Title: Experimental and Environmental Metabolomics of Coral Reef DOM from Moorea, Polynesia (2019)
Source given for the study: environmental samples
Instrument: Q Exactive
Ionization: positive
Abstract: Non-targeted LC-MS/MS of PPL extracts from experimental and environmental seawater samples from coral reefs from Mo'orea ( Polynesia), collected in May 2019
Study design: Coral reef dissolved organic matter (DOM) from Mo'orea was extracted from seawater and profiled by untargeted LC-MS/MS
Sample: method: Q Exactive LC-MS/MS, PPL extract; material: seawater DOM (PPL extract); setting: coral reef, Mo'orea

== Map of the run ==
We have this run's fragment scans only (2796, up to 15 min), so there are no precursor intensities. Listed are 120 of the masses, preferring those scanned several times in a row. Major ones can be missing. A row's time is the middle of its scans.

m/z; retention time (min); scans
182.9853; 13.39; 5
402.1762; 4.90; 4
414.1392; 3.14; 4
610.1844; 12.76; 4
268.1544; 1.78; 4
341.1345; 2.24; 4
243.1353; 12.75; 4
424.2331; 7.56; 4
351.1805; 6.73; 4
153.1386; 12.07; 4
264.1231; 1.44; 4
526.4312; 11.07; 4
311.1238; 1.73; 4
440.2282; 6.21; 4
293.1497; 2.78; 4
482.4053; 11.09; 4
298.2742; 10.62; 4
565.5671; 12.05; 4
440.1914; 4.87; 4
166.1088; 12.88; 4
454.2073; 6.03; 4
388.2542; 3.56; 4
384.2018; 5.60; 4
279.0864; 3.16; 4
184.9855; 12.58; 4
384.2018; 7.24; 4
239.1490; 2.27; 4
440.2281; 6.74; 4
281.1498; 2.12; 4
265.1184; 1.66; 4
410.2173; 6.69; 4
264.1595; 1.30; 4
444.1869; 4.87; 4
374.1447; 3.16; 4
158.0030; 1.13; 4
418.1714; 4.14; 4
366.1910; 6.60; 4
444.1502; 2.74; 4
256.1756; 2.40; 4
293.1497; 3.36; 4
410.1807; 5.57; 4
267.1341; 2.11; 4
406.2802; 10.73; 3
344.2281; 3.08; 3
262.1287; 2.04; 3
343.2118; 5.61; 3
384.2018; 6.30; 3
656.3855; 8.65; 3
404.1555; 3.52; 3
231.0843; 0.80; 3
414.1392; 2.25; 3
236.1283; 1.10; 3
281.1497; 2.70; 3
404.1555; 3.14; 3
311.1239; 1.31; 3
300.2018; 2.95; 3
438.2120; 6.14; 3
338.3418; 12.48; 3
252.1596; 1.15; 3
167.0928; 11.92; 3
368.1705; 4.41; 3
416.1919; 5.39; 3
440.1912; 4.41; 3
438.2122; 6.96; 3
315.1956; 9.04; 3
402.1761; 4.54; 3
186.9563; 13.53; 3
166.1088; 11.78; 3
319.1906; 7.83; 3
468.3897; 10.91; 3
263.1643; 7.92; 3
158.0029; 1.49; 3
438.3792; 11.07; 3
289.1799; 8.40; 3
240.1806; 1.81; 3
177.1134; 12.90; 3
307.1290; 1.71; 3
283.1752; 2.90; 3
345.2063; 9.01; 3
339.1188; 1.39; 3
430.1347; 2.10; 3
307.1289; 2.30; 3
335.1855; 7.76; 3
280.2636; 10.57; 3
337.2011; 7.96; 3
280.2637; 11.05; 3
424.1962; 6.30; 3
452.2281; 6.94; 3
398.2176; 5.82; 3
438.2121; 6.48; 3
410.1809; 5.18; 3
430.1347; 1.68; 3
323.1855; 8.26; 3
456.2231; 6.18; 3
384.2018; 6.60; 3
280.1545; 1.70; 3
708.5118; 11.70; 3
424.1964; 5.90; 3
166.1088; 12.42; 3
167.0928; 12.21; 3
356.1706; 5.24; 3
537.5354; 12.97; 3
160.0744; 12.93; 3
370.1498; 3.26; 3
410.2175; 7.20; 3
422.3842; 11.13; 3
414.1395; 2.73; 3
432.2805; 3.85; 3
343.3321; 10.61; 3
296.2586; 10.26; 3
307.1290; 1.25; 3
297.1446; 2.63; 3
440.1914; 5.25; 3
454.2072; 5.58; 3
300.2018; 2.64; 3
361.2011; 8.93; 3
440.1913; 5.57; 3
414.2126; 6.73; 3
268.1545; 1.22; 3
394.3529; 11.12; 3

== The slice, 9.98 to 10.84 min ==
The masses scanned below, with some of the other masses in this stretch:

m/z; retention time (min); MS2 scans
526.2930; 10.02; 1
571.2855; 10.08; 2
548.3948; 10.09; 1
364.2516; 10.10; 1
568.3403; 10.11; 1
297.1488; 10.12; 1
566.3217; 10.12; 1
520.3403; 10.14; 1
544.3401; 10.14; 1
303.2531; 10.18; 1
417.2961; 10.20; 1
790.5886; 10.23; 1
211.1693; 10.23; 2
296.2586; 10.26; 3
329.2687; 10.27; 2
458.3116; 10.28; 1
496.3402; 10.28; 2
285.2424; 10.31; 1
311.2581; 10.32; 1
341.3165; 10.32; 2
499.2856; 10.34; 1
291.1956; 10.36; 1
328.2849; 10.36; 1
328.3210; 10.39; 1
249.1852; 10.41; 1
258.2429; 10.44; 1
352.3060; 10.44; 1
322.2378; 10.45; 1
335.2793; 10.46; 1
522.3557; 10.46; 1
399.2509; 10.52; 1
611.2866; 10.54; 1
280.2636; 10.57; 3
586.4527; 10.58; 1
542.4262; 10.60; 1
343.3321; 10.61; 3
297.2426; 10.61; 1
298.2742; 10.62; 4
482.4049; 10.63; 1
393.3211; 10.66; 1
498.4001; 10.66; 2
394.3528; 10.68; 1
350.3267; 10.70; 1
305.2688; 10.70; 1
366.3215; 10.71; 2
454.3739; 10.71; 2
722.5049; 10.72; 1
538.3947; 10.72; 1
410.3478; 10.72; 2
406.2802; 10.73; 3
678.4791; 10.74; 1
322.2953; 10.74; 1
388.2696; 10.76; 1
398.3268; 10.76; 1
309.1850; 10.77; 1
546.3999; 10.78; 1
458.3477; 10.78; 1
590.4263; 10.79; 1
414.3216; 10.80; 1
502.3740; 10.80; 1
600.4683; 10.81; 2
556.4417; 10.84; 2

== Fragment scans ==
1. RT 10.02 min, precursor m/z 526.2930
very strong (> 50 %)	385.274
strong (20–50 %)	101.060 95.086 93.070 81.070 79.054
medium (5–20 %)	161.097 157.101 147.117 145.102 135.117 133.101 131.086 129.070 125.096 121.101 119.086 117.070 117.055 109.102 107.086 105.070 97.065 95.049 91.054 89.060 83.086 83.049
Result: LPE 22:6, C27H44NO7P, [M+H]+; lysophosphatidylethanolamine by its class-specific fragments. The chain is known only by its carbons and double bonds.
Assigned peaks: 385.274 C25H37O3+ (C2H8NO4P lost); 161.097 C11H13O+; 157.101 C12H13+; 147.117 C11H15+; 145.102 C11H13+; 135.117 C10H15+; 133.101 C10H13+; 131.086 C10H11+; 129.070 C10H9+; 125.096 C8H13O+; 121.101 C9H13+; 119.086 C9H11+; 117.070 C9H9+; 117.055 C5H9O3+; 109.102 C8H13+; 107.086 C8H11+; 105.070 C8H9+; 101.060 C5H9O2+; 97.065 C6H9O+; 95.086 C7H11+; 95.049 C6H7O+; 93.070 C7H9+; 91.054 C7H7+; 83.086 C6H11+; 83.049 C5H7O+; 81.070 C6H9+; 79.054 C6H7+

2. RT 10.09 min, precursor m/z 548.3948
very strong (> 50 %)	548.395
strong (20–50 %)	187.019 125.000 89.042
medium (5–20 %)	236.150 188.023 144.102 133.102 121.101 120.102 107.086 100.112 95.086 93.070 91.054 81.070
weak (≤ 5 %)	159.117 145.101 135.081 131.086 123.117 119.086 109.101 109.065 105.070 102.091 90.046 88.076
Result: Level 3: LDGTS 22:5 | C32H53NO6 | [M+H]+.
Assigned peaks: 548.395 precursor; 236.150 C10H22NO5+; 159.117 C12H15+; 145.101 C11H13+; 144.102 C7H14NO2+; 135.081 C9H11O+; 133.102 C10H13+; 131.086 C10H11+; 123.117 C9H15+; 121.101 C9H13+; 120.102 C5H14NO2+; 119.086 C9H11+; 109.101 C8H13+; 109.065 C7H9O+; 107.086 C8H11+; 105.070 C8H9+; 102.091 C5H12NO+; 100.112 C6H14N+; 95.086 C7H11+; 93.070 C7H9+; 91.054 C7H7+; 88.076 C4H10NO+; 81.070 C6H9+

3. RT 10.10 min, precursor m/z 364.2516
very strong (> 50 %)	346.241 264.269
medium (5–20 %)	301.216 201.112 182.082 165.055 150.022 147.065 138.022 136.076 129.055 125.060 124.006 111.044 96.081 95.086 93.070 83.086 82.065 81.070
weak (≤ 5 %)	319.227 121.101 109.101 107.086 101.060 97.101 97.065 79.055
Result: Ion C18H38NO4S+, likely [M+H]+ of C18H37NO4S; structure open.
Assigned peaks: 346.241 C18H36NO3S+ (H2O lost); 264.269 C18H34N+; 201.112 C10H17O4+; 150.022 C4H8NO3S+; 147.065 C6H11O4+; 138.022 C3H8NO3S+; 136.076 C8H10NO+; 129.055 C6H9O3+; 125.060 C7H9O2+; 124.006 C2H6NO3S+; 121.101 C9H13+; 111.044 C6H7O2+; 107.086 C8H11+; 101.060 C5H9O2+; 97.065 C6H9O+; 96.081 C6H10N+; 95.086 C7H11+; 93.070 C7H9+; 83.086 C6H11+; 82.065 C5H8N+; 81.070 C6H9+; 79.055 C6H7+
Ranked candidates for C18H37NO4S [M+H]+: 0.20 CCCCCCCCCCCCCC=CC(O)C(N)CS(=O)(=O)O (in silico); 0.80 something else

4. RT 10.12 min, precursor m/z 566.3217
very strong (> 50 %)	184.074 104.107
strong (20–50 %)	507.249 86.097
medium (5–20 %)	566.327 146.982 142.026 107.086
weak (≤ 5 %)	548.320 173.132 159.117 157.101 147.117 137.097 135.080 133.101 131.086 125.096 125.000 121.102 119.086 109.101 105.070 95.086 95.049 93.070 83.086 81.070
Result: Ion C28H50NNaO7P+, likely [M+Na]+ of C28H50NO7P; structure open. Class: Glycerophospholipids.
Assigned peaks: 566.327 precursor; 507.249 C25H41NaO7P+ (C3H9N lost); 146.982 C2H5NaO4P+; 109.101 C8H13+; 107.086 C8H11+; 104.107 C5H14NO+; 86.097 C5H12N+

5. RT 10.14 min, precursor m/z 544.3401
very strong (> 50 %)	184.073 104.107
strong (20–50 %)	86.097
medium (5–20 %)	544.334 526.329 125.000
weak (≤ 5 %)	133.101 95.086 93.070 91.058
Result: Appears at about the same time as scan 4, and together they fit one molecule, C28H50NO7P, as [M+Na]+ there and [M+H]+ here. Fragments are those of a lysophosphatidylcholine. Mass fits LPC 20:4, C28H50NO7P, as [M+H]+.
Assigned peaks: 544.334 precursor; 526.329 C28H49NO6P+ (H2O lost); 184.073 C5H15NO4P+; 125.000 C2H6O4P+; 104.107 C5H14NO+; 86.097 C5H12N+

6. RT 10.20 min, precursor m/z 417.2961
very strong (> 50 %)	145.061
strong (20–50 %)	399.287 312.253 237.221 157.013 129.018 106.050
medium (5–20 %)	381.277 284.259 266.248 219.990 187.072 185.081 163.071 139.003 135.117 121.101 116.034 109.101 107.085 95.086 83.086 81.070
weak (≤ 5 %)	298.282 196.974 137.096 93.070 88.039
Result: Ion C21H41N2O6+, likely [M+H]+ of C21H40N2O6; structure open. Class: Carboxylic acids and derivatives.
Assigned peaks: 399.287 C21H39N2O5+ (H2O lost); 312.253 C18H34NO3+ (C3H7NO3 lost); 284.259 C17H34NO2+ (C4H7NO4 lost); 266.248 C17H32NO+ (C4H9NO5 lost); 237.221 C16H29O+ (C5H12N2O5 lost); 187.072 C7H11N2O4+; 185.081 C9H13O4+; 163.071 C5H11N2O4+; 157.013 C6H5O5+; 145.061 C5H9N2O3+; 137.096 C9H13O+; 135.117 C10H15+; 129.018 C5H5O4+; 121.101 C9H13+; 116.034 C4H6NO3+; 109.101 C8H13+; 107.085 C8H11+; 106.050 C3H8NO3+; 95.086 C7H11+; 93.070 C7H9+; 83.086 C6H11+; 81.070 C6H9+
Ranked candidates for C21H40N2O6 [M+H]+: 0.15 CCCCCCCCCCCCCC(O)CC(=O)NCC(=O)NC(CO)C(=O)O (in silico); 0.06 CC(C)CCCCCCCCCCC(O)CC(=O)NCC(=O)NC(CO)C(=O)O (in silico); 0.79 something else

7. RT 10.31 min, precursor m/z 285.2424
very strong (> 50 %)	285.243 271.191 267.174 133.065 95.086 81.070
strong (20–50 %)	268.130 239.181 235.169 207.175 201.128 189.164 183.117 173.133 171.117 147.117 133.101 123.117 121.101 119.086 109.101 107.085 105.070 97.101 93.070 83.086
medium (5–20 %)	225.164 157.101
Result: Tentative composition C17H33O3+.

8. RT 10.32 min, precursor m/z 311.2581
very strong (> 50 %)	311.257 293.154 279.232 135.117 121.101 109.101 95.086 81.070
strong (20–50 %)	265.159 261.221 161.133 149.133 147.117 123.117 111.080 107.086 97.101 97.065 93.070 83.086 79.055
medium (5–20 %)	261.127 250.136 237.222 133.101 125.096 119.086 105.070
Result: The ion is C19H35O3+.
Assigned peaks: 311.257 precursor; 279.232 C18H31O2+ (CH4O lost); 261.221 C18H29O+; 237.222 C16H29O+ (C3H6O2 lost); 161.133 C12H17+; 149.133 C11H17+ (C8H18O3 lost); 147.117 C11H15+; 135.117 C10H15+ (C9H20O3 lost); 133.101 C10H13+; 125.096 C8H13O+ (C11H22O2 lost); 123.117 C9H15+ (C10H20O3 lost); 121.101 C9H13+ (C10H22O3 lost); 119.086 C9H11+; 111.080 C7H11O+; 109.101 C8H13+; 107.086 C8H11+; 105.070 C8H9+; 97.101 C7H13+; 97.065 C6H9O+; 95.086 C7H11+; 93.070 C7H9+; 83.086 C6H11+; 81.070 C6H9+; 79.055 C6H7+

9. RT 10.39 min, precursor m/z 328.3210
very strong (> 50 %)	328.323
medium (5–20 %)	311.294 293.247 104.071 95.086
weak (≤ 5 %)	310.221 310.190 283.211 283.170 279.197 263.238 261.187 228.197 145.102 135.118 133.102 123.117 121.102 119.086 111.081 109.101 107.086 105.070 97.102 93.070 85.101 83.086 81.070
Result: The ion is C20H42NO2+.
Assigned peaks: 328.323 precursor; 135.118 C10H15+; 133.102 C10H13+; 123.117 C9H15+; 121.102 C9H13+; 119.086 C9H11+; 111.081 C7H11O+; 109.101 C8H13+; 107.086 C8H11+; 105.070 C8H9+; 97.102 C7H13+; 95.086 C7H11+; 93.070 C7H9+; 85.101 C6H13+; 83.086 C6H11+; 81.070 C6H9+

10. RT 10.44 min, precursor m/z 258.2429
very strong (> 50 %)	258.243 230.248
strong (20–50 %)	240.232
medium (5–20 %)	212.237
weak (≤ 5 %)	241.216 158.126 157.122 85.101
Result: Ion C15H32NO2+, likely [M+H]+ of C15H31NO2; structure open.
Assigned peaks: 258.243 precursor; 240.232 C15H30NO+ (H2O lost); 230.248 C14H32NO+ (CO lost); 212.237 C14H30N+ (CH2O2 lost)

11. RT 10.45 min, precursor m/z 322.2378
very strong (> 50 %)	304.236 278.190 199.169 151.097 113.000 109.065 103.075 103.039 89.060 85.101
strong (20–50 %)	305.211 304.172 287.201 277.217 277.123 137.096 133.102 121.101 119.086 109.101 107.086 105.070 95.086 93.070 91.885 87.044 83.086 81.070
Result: Ion C19H32NO3+, likely [M+NH4]+ of C19H28O3; structure open.
Assigned peaks: 305.211 C19H29O3+ (NH3 lost); 287.201 C19H27O2+ (H2O + NH3 lost); 277.217 C18H29O2+ (CH3NO lost); 199.169 C12H23O2+ (C7H9NO lost); 137.096 C9H13O+ (C10H19NO2 lost); 133.102 C10H13+ (C9H19NO3 lost); 121.101 C9H13+; 119.086 C9H11+; 109.101 C8H13+; 109.065 C7H9O+; 107.086 C8H11+; 105.070 C8H9+; 103.075 C5H11O2+; 103.039 C4H7O3+; 95.086 C7H11+; 93.070 C7H9+; 87.044 C4H7O2+; 85.101 C6H13+; 83.086 C6H11+; 81.070 C6H9+

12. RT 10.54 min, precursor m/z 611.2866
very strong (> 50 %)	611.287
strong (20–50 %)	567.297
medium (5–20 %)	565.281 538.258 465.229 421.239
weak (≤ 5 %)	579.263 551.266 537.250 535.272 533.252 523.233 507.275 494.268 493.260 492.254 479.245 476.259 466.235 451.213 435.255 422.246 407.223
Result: Ion C35H39N4O6+, likely [M+H]+ of C35H38N4O6; structure open. Class: Tetrapyrroles and derivatives.
Assigned peaks: 611.287 precursor; 567.297 C34H39N4O4+ (CO2 lost); 565.281 C34H37N4O4+ (CH2O2 lost); 551.266 C33H35N4O4+ (C2H4O2 lost); 538.258 C32H34N4O4+•; 537.250 C32H33N4O4+ (C3H6O2 lost); 479.245 C30H31N4O2+ (C5H8O4 lost); 465.229 C29H29N4O2+ (C6H10O4 lost); 407.223 C27H27N4+
Ranked candidates for C35H38N4O6 [M+H]+: 0.06 CCC1=C(C)C2=NC1=CC1=NC(=C(CC(=O)OC)C3=NC(=CC4=NC(=C2)C(CC)=C4C)C(C)C3CCC(=O)O)C(C(=O)O)=C1C (in silico); 0.06 CCC1c2cc3[nH]c4c(c3C)C(=O)C(C(=O)O)c4c3nc(cc4[nH]c(cc(n2)C1C)c(C(C)=O)c4C)C(C)C3CCC(=O)OC; 0.88 something else

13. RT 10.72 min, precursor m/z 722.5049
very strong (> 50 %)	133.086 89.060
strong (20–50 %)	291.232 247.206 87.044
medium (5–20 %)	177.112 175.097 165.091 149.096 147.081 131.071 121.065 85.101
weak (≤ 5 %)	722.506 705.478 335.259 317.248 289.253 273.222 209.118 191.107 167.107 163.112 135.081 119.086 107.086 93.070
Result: [M+NH4]+ of C37H68O12; a weak lead is CCCCCCCCCc1ccc(OCCOCCOCCOCCOCCOCCOCCOCCOCCOCCOCCO)cc1 or something close to it. Class: Phenol ethers.
Assigned peaks: 722.506 precursor; 291.232 C19H31O2+; 247.206 C17H27O+; 177.112 C8H17O4+; 175.097 C8H15O4+; 165.091 C10H13O2+; 163.112 C11H15O+; 149.096 C10H13O+; 147.081 C10H11O+; 135.081 C9H11O+; 133.086 C6H13O3+; 131.071 C6H11O3+; 121.065 C8H9O+; 89.060 C4H9O2+; 87.044 C4H7O2+; 85.101 C6H13+
Ranked candidates for C37H68O12 [M+NH4]+: 0.37 CCCCCCCCCc1ccc(OCCOCCOCCOCCOCCOCCOCCOCCOCCOCCOCCO)cc1; 0.11 CCCCCCC(C)(C)c1ccc(OCCOCCOCCOCCOCCOCCOCCOCCOCCOCCOCCO)cc1; 0.06 CCC(C)CCC(CC)c1ccc(OCCOCCOCCOCCOCCOCCOCCOCCOCCOCCOCCO)cc1; 0.46 something else

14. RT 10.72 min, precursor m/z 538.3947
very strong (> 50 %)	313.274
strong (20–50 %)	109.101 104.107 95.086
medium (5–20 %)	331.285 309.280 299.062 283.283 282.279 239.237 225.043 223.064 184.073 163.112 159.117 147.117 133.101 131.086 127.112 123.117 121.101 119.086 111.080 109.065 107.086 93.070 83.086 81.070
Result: Fragments with one fitting formula: 163.112 C11H15O+, 159.117 C12H15+, 147.117 C11H15+, 133.101 C10H13+, 131.086 C10H11+, 127.112 C8H15O+, 123.117 C9H15+, 121.101 C9H13+, 119.086 C9H11+, 111.080 C7H11O+, 109.101 C8H13+, 109.065 C7H9O+, 107.086 C8H11+, 104.107 C5H14NO+, 95.086 C7H11+, 93.070 C7H9+, 83.086 C6H11+, 81.070 C6H9+. Commonly read as 104.107 (choline), though other structures fit. Candidate ion formulas, none certain: C27H56NO9+, score 0.47. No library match.

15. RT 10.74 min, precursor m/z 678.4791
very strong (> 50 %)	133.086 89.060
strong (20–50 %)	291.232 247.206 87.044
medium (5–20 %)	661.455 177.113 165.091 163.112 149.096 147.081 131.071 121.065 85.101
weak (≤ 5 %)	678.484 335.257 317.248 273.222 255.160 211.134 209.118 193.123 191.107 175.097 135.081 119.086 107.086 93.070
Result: [M+NH4]+ of C35H64O11; a weak lead is CCCCCCCCCc1ccc(OCCOCCOCCOCCOCCOCCOCCOCCOCCOCCO)cc1 or something close to it. Class: Phenol ethers.
Assigned peaks: 678.484 precursor; 291.232 C19H31O2+; 247.206 C17H27O+; 191.107 C12H15O2+; 177.113 C8H17O4+; 175.097 C8H15O4+; 165.091 C10H13O2+; 163.112 C11H15O+; 149.096 C10H13O+; 147.081 C10H11O+; 135.081 C9H11O+; 133.086 C6H13O3+; 131.071 C6H11O3+; 121.065 C8H9O+; 89.060 C4H9O2+; 87.044 C4H7O2+; 85.101 C6H13+
Ranked candidates for C35H64O11 [M+NH4]+: 0.18 CCCCCCCCCc1ccc(OCCOCCOCCOCCOCCOCCOCCOCCOCCOCCO)cc1; 0.14 CCCCCCC(C)(C)c1ccc(OCCOCCOCCOCCOCCOCCOCCOCCOCCOCCO)cc1; 0.06 CC(C)CC(C)CC(C)c1ccc(OCCOCCOCCOCCOCCOCCOCCOCCOCCOCCO)cc1; 0.62 something else

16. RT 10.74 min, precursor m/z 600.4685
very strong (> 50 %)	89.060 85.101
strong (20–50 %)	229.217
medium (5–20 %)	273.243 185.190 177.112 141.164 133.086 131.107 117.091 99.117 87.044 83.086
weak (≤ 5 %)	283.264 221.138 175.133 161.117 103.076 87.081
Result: Likely Polidocanol, CCCCCCCCCCCCOCCOCCOCCOCCOCCOCCOCCOCCOCCO or a close isomer (C30H62O10, [M+NH4]+). Class: Organooxygen compounds.
Assigned peaks: 273.243 C16H33O3+; 229.217 C14H29O2+; 185.190 C12H25O+; 177.112 C8H17O4+; 141.164 C10H21+; 133.086 C6H13O3+; 131.107 C7H15O2+; 117.091 C6H13O2+; 99.117 C7H15+; 89.060 C4H9O2+; 87.044 C4H7O2+; 85.101 C6H13+; 83.086 C6H11+

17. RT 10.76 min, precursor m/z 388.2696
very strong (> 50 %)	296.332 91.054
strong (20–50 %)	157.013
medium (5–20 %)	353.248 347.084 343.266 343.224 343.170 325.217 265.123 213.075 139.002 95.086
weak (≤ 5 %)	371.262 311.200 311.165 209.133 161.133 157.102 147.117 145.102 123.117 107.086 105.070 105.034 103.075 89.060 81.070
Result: Ion C20H38NO6+, likely [M+NH4]+ of C20H34O6; structure open.
Assigned peaks: 213.075 C10H13O5+; 157.013 C6H5O5+; 107.086 C8H11+; 105.034 C7H5O+; 103.075 C5H11O2+; 95.086 C7H11+; 91.054 C7H7+

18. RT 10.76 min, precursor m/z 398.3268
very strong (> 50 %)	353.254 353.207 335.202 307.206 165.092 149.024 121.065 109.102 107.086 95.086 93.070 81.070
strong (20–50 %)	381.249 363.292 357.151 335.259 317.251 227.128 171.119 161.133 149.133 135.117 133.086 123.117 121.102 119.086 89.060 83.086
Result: Tentative composition C23H44NO4+.
Assigned peaks: 335.259 C21H35O3+; 227.128 C12H19O4+ (C11H25N lost); 165.092 C10H13O2+; 161.133 C12H17+; 149.133 C11H17+; 135.117 C10H15+; 123.117 C9H15+; 121.102 C9H13+; 121.065 C8H9O+; 119.086 C9H11+; 109.102 C8H13+; 107.086 C8H11+; 95.086 C7H11+; 93.070 C7H9+; 83.086 C6H11+; 81.070 C6H9+

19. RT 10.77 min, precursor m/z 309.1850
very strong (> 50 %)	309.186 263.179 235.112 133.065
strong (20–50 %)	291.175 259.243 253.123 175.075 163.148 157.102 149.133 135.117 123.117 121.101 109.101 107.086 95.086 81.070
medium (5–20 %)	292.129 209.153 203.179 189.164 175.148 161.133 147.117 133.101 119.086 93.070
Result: The ion is C21H25O2+.
Assigned peaks: 309.186 precursor; 291.175 C21H23O+ (H2O lost); 263.179 C20H23+ (CH2O2 lost); 253.123 C17H17O2+ (C4H8 lost); 235.112 C17H15O+ (C4H10O lost); 209.153 C13H21O2+ (C8H4 lost); 189.164 C14H21+ (C7H4O2 lost); 175.148 C13H19+ (C8H6O2 lost); 175.075 C11H11O2+ (C10H14 lost); 163.148 C12H19+ (C9H6O2 lost); 161.133 C12H17+ (C9H8O2 lost); 157.102 C12H13+ (C9H12O2 lost); 149.133 C11H17+ (C10H8O2 lost); 147.117 C11H15+ (C10H10O2 lost); 135.117 C10H15+ (C11H10O2 lost); 133.101 C10H13+ (C11H12O2 lost); 133.065 C9H9O+ (C12H16O lost); 123.117 C9H15+ (C12H10O2 lost); 121.101 C9H13+ (C12H12O2 lost); 119.086 C9H11+ (C12H14O2 lost); 109.101 C8H13+; 107.086 C8H11+; 95.086 C7H11+; 93.070 C7H9+; 81.070 C6H9+

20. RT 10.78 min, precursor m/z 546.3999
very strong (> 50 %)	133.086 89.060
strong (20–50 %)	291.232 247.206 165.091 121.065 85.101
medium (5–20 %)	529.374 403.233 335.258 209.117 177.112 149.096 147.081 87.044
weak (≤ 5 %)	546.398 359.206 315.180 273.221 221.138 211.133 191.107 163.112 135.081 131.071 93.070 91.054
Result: [M+NH4]+ of C29H52O8; a weak lead is CCCCCCCCCc1ccc(OCCOCCOCCOCCOCCOCCOCCO)cc1 or something close to it. Class: Benzene and substituted derivatives.
Assigned peaks: 546.398 precursor; 529.374 C29H53O8+ (NH3 lost); 403.233 C20H35O8+ (C9H21N lost); 291.232 C19H31O2+; 247.206 C17H27O+; 209.117 C12H17O3+; 165.091 C10H13O2+; 163.112 C11H15O+; 149.096 C10H13O+; 147.081 C10H11O+; 135.081 C9H11O+; 121.065 C8H9O+; 93.070 C7H9+; 87.044 C4H7O2+; 85.101 C6H13+
Ranked candidates for C29H52O8 [M+NH4]+: 0.22 CCCCCCCCCc1ccc(OCCOCCOCCOCCOCCOCCOCCO)cc1; 0.18 CCCCCCC(C)(C)c1ccc(OCCOCCOCCOCCOCCOCCOCCO)cc1; 0.60 something else

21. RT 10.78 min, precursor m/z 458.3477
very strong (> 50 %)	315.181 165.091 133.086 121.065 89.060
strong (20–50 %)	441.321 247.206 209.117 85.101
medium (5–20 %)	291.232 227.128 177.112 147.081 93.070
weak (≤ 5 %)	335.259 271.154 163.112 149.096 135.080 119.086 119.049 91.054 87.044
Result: Ion C25H48NO6+, likely [M+NH4]+ of C25H44O6; structure open. Class: Benzene and substituted derivatives.
Assigned peaks: 441.321 C25H45O6+ (NH3 lost); 315.181 C16H27O6+ (C9H21N lost); 271.154 C14H23O5+ (C11H25NO lost); 247.206 C17H27O+; 227.128 C12H19O4+; 209.117 C12H17O3+; 165.091 C10H13O2+; 147.081 C10H11O+; 121.065 C8H9O+; 93.070 C7H9+; 85.101 C6H13+
Ranked candidates for C25H44O6 [M+NH4]+: 0.28 CCCCCCC(C)(C)c1ccc(OCCOCCOCCOCCOCCO)cc1; 0.14 CCCCCCCCCc1ccc(OCCOCCOCCOCCOCCO)cc1; 0.58 something else

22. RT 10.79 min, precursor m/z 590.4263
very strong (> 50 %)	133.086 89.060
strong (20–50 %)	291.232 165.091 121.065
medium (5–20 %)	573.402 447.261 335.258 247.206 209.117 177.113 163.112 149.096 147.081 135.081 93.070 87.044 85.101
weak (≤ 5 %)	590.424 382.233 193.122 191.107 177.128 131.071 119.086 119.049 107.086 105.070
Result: [M+NH4]+ of C31H56O9; a weak lead is CCCCCCCCCc1ccc(OCCOCCOCCOCCOCCOCCOCCOCCO)cc1 or something close to it. Class: Phenol ethers.
Assigned peaks: 590.424 precursor; 573.402 C31H57O9+ (NH3 lost); 291.232 C19H31O2+; 247.206 C17H27O+; 209.117 C12H17O3+; 165.091 C10H13O2+; 163.112 C11H15O+; 149.096 C10H13O+; 147.081 C10H11O+; 135.081 C9H11O+; 131.071 C6H11O3+; 121.065 C8H9O+; 93.070 C7H9+; 87.044 C4H7O2+; 85.101 C6H13+
Ranked candidates for C31H56O9 [M+NH4]+: 0.30 CCCCCCCCCc1ccc(OCCOCCOCCOCCOCCOCCOCCOCCO)cc1; 0.20 CCCCCCC(C)(C)c1ccc(OCCOCCOCCOCCOCCOCCOCCOCCO)cc1; 0.50 something else

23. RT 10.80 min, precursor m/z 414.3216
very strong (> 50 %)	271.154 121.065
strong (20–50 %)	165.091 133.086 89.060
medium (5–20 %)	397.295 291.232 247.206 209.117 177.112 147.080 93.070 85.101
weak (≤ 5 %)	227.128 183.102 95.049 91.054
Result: Ion C23H44NO5+, likely [M+NH4]+ of C23H40O5; structure open.
Assigned peaks: 397.295 C23H41O5+ (NH3 lost); 271.154 C14H23O5+ (C9H21N lost); 209.117 C12H17O3+; 183.102 C10H15O3+; 165.091 C10H13O2+; 147.080 C10H11O+; 121.065 C8H9O+; 93.070 C7H9+; 85.101 C6H13+

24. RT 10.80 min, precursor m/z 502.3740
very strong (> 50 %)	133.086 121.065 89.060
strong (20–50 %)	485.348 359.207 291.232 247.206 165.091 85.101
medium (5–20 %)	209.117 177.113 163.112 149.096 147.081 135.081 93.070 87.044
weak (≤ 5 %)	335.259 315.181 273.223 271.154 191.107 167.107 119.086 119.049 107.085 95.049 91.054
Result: Ion C27H52NO7+, likely [M+NH4]+ of C27H48O7; structure open. Class: Benzene and substituted derivatives.
Assigned peaks: 485.348 C27H49O7+ (NH3 lost); 359.207 C18H31O7+ (C9H21N lost); 271.154 C14H23O5+; 247.206 C17H27O+; 209.117 C12H17O3+; 165.091 C10H13O2+; 163.112 C11H15O+; 149.096 C10H13O+; 147.081 C10H11O+; 135.081 C9H11O+; 121.065 C8H9O+; 93.070 C7H9+; 87.044 C4H7O2+; 85.101 C6H13+
Ranked candidates for C27H48O7 [M+NH4]+: 0.21 CCCCCCC(C)(C)c1ccc(OCCOCCOCCOCCOCCOCCO)cc1; 0.14 CCCCCCCCCc1ccc(OCCOCCOCCOCCOCCOCCO)cc1; 0.65 something else

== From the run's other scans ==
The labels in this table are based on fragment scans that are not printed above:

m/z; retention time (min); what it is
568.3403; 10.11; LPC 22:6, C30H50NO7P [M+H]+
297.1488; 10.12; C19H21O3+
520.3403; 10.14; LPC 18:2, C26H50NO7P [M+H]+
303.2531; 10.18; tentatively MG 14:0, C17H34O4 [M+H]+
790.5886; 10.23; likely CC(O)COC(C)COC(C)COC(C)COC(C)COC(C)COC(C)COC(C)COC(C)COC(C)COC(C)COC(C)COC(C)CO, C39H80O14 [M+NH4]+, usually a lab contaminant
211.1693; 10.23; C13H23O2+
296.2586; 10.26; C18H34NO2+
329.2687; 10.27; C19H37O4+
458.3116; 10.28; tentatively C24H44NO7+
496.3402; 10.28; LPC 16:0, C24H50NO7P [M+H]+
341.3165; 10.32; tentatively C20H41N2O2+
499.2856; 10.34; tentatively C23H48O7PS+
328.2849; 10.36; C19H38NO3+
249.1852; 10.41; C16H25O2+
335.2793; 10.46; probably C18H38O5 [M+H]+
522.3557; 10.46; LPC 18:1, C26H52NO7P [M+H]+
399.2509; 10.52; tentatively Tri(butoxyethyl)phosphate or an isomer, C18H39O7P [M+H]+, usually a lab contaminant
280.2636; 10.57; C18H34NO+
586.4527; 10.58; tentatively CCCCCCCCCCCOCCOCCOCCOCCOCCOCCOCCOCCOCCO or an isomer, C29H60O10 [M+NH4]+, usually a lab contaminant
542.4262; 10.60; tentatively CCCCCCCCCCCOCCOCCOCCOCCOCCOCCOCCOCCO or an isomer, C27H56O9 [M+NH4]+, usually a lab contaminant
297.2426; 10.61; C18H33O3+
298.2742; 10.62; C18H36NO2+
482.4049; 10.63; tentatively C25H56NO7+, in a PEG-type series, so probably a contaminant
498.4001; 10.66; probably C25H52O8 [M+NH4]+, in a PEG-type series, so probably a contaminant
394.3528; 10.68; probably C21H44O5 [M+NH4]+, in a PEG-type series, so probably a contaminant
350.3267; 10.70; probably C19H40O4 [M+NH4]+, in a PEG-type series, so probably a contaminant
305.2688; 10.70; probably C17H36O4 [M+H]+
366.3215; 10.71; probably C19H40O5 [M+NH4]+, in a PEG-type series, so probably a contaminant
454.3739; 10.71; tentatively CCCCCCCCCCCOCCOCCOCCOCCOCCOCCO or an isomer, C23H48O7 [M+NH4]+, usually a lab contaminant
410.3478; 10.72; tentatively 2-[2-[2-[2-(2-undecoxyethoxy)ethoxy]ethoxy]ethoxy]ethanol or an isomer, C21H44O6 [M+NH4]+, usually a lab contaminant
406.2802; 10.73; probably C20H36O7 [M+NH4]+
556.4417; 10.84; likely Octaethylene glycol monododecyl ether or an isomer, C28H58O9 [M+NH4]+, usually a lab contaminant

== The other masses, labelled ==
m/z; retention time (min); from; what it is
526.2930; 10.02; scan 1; LPE 22:6, C27H44NO7P [M+H]+
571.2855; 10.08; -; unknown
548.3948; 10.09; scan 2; LDGTS 22:5, C32H53NO6 [M+H]+
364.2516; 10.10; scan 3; probably C18H37NO4S [M+H]+
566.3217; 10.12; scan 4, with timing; probably [M+Na]+ of the molecule that gives 544.3401 (LPC 20:4)
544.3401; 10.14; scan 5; LPC 20:4, C28H50NO7P [M+H]+
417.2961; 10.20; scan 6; probably C21H40N2O6 [M+H]+
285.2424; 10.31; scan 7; tentatively C17H33O3+
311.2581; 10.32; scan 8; C19H35O3+
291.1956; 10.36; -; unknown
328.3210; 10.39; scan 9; C20H42NO2+
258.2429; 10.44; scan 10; probably C15H31NO2 [M+H]+
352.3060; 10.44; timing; probably [M+NH4]+ of the molecule that gives 335.2793 (C18H38O5)
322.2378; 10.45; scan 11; probably C19H28O3 [M+NH4]+
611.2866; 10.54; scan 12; probably C35H38N4O6 [M+H]+
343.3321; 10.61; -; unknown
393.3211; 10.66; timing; probably [M+H]+ of the molecule that gives 410.3478 (C21H44O6), usually a lab contaminant
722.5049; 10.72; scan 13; tentatively CCCCCCCCCc1ccc(OCCOCCOCCOCCOCCOCCOCCOCCOCCOCCOCCO)cc1 or an isomer, C37H68O12 [M+NH4]+, usually a lab contaminant
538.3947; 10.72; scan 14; unknown
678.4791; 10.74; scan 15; tentatively CCCCCCCCCc1ccc(OCCOCCOCCOCCOCCOCCOCCOCCOCCOCCO)cc1 or an isomer, C35H64O11 [M+NH4]+, usually a lab contaminant
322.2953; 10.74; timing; probably [M+NH4]+ of the molecule that gives 305.2688 (C17H36O4)
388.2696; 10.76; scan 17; probably C20H34O6 [M+NH4]+
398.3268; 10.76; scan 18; tentatively C23H44NO4+
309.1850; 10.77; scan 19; C21H25O2+
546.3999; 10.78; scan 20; tentatively CCCCCCCCCc1ccc(OCCOCCOCCOCCOCCOCCOCCO)cc1 or an isomer, C29H52O8 [M+NH4]+, usually a lab contaminant
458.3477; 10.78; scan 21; probably C25H44O6 [M+NH4]+, in a PEG-type series, so probably a contaminant
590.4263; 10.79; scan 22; tentatively CCCCCCCCCc1ccc(OCCOCCOCCOCCOCCOCCOCCOCCO)cc1 or an isomer, C31H56O9 [M+NH4]+, usually a lab contaminant
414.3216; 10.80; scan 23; probably C23H40O5 [M+NH4]+, in a PEG-type series, so probably a contaminant
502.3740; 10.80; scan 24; probably C27H48O7 [M+NH4]+, in a PEG-type series, so probably a contaminant
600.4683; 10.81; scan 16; likely Polidocanol or an isomer, C30H62O10 [M+NH4]+, usually a lab contaminant

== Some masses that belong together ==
- At 10.14 min, 2 masses probably come from one molecule, LPC 20:4 (C28H50NO7P): 544.3401 [M+H]+ and 566.3217 [M+Na]+.
- At 10.46 min, 2 masses probably come from one molecule, C18H38O5: 335.2793 [M+H]+ and 352.3060 [M+NH4]+.
- At 10.70 min, 2 masses probably come from one molecule, C17H36O4: 305.2688 [M+H]+ and 322.2953 [M+NH4]+.
- At 10.72 min, 2 masses probably come from one molecule, tentatively 2-[2-[2-[2-(2-undecoxyethoxy)ethoxy]ethoxy]ethoxy]ethanol or an isomer (C21H44O6), usually a lab contaminant: 410.3478 [M+NH4]+ and 393.3211 [M+H]+.